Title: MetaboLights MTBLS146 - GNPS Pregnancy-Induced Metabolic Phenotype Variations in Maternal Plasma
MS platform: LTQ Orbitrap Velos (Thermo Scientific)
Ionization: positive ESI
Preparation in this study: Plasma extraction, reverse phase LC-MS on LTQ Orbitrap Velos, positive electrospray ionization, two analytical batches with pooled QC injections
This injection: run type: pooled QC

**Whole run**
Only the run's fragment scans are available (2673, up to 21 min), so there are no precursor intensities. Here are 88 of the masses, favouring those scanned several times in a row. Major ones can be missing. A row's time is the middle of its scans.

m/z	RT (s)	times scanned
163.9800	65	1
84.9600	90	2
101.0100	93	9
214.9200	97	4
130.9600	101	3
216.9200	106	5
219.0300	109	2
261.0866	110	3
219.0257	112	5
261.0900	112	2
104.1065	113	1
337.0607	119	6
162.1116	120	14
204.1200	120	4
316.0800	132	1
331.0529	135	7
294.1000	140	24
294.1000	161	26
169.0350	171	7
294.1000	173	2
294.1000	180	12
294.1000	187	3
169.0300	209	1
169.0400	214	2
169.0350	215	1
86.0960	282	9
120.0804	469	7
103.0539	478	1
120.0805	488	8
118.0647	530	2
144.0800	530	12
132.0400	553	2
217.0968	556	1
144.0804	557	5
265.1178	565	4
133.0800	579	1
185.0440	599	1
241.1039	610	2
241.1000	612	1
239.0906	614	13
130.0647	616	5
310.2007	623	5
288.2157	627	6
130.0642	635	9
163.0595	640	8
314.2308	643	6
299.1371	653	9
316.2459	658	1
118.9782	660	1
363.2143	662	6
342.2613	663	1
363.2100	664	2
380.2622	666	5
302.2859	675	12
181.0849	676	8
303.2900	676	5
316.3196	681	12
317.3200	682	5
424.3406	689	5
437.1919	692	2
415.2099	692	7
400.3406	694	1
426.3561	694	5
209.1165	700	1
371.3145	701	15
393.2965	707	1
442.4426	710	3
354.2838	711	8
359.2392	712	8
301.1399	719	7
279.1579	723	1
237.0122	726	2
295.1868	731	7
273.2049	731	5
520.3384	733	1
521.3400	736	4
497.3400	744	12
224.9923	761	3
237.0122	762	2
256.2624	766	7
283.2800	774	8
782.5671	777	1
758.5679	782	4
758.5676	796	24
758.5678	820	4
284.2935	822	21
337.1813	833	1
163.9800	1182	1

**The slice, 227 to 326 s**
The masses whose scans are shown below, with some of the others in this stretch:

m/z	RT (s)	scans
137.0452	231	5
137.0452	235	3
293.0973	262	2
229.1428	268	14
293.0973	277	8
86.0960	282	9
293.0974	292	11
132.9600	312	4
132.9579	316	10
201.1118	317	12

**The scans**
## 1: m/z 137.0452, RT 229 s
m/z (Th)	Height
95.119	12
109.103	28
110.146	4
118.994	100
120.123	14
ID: Best ion formula, uncertain: C5H5N4O+. A better scan would help confirm this. Much of the strong signal is not assigned to this ion.

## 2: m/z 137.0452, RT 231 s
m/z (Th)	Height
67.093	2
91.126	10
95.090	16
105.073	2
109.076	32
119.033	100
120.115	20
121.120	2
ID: Best ion formula, uncertain: C4H9O5+. Confidence 0.78.
Annotated peaks: 119.033 = C4H7O4+

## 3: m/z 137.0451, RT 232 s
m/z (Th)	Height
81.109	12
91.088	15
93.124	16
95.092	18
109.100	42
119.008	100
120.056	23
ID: Best ion formula, uncertain: C4H9O5+. A better scan would help confirm this. Much of the strong signal is not assigned to this ion.

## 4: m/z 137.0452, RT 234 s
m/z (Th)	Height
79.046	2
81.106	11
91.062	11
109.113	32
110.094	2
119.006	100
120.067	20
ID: Best ion formula, uncertain: C5H5N4O+. A better scan would help confirm this. Much of the strong signal is not assigned to this ion.

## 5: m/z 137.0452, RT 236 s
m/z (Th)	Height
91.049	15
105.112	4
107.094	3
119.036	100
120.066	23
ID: Best ion formula, uncertain: C5H5N4O+. Confidence 0.78.
Annotated peaks: 119.036 = C5H3N4+
Candidates for C5H4N4O [M+H]+, with the chance of each: 26% Allopurinol, Oc1ncnc2n[nH]cc12; 4% Hypoxanthine, Oc1ncnc2nc[nH]c12; 70% not listed

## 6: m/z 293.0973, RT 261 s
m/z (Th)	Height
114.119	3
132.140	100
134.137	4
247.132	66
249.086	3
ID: Best ion formula, uncertain: C10H17N2O8+. This ion alone may not settle the call. Much of the strong signal is not assigned to this ion.

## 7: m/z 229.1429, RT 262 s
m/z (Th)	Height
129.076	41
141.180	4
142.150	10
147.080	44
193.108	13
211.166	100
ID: Best ion formula, uncertain: C12H21O4+. A better scan would help confirm this. Much of the strong signal is not assigned to this ion.

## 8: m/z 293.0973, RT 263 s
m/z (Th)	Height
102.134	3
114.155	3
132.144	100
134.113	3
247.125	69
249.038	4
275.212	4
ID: Best ion formula, uncertain: C10H17N2O8+. This ion alone may not settle the call. Much of the strong signal is not assigned to this ion.

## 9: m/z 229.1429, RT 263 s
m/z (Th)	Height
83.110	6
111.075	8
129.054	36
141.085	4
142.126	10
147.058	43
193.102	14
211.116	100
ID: Best ion formula, uncertain: C12H21O4+. A better scan would help confirm this. Much of the strong signal is not assigned to this ion.

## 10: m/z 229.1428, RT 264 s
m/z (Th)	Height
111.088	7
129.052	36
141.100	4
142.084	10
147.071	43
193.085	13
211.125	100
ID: Best ion formula, uncertain: C12H21O4+. A better scan would help confirm this. Much of the strong signal is not assigned to this ion.

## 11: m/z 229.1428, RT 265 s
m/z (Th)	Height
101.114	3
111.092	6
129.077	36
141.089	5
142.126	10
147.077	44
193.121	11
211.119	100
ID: Best ion formula, uncertain: C12H21O4+. A better scan would help confirm this. Much of the strong signal is not assigned to this ion.

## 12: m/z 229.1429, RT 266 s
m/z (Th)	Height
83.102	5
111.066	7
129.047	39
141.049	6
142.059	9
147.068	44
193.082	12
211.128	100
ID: Best ion formula, uncertain: C12H21O4+. A better scan would help confirm this. Much of the strong signal is not assigned to this ion.

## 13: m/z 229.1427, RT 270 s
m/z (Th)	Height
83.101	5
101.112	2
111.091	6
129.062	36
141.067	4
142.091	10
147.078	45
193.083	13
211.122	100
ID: Best ion formula, uncertain: C12H21O4+. A better scan would help confirm this. Much of the strong signal is not assigned to this ion.

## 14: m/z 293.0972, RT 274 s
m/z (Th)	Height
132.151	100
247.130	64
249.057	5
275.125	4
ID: Best ion formula, uncertain: C10H17N2O8+. This ion alone may not settle the call. Much of the strong signal is not assigned to this ion.

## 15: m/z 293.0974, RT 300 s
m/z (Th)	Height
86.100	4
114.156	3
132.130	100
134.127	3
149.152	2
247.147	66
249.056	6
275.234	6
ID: Best ion formula, uncertain: C10H17N2O8+. This ion alone may not settle the call. Much of the strong signal is not assigned to this ion.

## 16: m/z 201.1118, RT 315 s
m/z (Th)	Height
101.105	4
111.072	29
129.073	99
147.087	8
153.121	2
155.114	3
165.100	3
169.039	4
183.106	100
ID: Best ion formula, uncertain: C10H17O4+. A better scan would help confirm this. Much of the strong signal is not assigned to this ion.

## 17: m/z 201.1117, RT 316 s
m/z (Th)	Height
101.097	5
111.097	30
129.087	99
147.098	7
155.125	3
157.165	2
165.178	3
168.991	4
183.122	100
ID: Best ion formula, uncertain: C10H17O4+. A better scan would help confirm this. Much of the strong signal is not assigned to this ion.

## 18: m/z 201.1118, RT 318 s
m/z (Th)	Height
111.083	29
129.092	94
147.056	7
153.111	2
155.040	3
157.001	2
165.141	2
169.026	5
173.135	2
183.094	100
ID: Best ion formula, uncertain: C10H17O4+. A better scan would help confirm this. Much of the strong signal is not assigned to this ion.

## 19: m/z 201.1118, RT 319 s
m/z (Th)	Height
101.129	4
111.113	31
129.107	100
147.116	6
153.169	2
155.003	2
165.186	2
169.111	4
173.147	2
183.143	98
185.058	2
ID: Best ion formula, uncertain: C10H17O4+. A better scan would help confirm this. Much of the strong signal is not assigned to this ion.

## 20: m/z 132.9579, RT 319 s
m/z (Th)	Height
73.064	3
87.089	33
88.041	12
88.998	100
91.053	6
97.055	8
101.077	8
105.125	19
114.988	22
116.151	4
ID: Reads as inorganic or metal-containing ion. A better scan would help confirm this. Confidence 0.74.

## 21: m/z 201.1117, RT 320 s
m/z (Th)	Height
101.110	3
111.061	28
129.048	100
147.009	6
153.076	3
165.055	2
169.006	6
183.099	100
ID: Best ion formula, uncertain: C10H17O4+. A better scan would help confirm this. Much of the strong signal is not assigned to this ion.

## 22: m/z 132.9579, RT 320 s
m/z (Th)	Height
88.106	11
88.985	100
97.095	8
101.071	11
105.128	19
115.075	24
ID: Reads as inorganic or metal-containing ion. A better scan would help confirm this. Confidence 0.75.

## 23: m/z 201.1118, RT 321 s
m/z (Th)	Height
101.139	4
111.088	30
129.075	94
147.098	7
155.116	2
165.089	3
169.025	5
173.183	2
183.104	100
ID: Best ion formula, uncertain: C10H17O4+. A better scan would help confirm this. Much of the strong signal is not assigned to this ion.

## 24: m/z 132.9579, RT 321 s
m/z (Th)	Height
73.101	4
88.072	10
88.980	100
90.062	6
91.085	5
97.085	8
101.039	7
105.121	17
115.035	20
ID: Reads as inorganic or metal-containing ion. A better scan would help confirm this. Confidence 0.78.

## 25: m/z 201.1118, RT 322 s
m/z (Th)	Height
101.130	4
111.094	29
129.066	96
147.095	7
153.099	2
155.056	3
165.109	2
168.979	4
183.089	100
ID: Best ion formula, uncertain: C10H17O4+. A better scan would help confirm this. Much of the strong signal is not assigned to this ion.

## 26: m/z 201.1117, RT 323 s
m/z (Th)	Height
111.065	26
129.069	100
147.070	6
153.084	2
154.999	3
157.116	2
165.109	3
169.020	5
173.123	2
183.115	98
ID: Best ion formula, uncertain: C10H17O4+. A better scan would help confirm this.

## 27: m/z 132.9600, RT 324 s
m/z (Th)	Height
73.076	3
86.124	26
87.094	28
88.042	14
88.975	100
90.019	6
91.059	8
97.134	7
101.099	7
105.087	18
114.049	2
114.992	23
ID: Reads as inorganic or metal-containing ion. A better scan would help confirm this. Confidence 0.78.

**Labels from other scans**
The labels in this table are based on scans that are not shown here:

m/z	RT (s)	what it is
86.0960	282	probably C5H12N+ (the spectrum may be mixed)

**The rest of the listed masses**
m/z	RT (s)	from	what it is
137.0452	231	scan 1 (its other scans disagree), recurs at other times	tentatively C5H5N4O+ (the spectrum may be mixed) (perhaps background, or a peak's tail)
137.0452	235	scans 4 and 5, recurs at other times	tentatively C5H5N4O+ (the spectrum may be mixed) (perhaps background, or a peak's tail)
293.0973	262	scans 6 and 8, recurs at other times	tentatively C10H17N2O8+ (the spectrum may be mixed) (perhaps background, or a peak's tail)
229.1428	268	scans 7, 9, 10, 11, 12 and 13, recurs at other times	tentatively C12H21O4+ (the spectrum may be mixed) (perhaps background, or a peak's tail)
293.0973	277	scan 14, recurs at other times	tentatively C10H17N2O8+ (the spectrum may be mixed) (perhaps background, or a peak's tail)
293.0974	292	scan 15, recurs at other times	tentatively C10H17N2O8+ (the spectrum may be mixed) (perhaps background, or a peak's tail)
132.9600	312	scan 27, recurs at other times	probably an inorganic or metal-containing ion (perhaps background, or a peak's tail)
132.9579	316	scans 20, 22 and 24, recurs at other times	probably an inorganic or metal-containing ion (perhaps background, or a peak's tail)
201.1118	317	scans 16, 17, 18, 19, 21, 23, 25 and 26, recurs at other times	tentatively C10H17O4+ (the spectrum may be mixed) (perhaps background, or a peak's tail)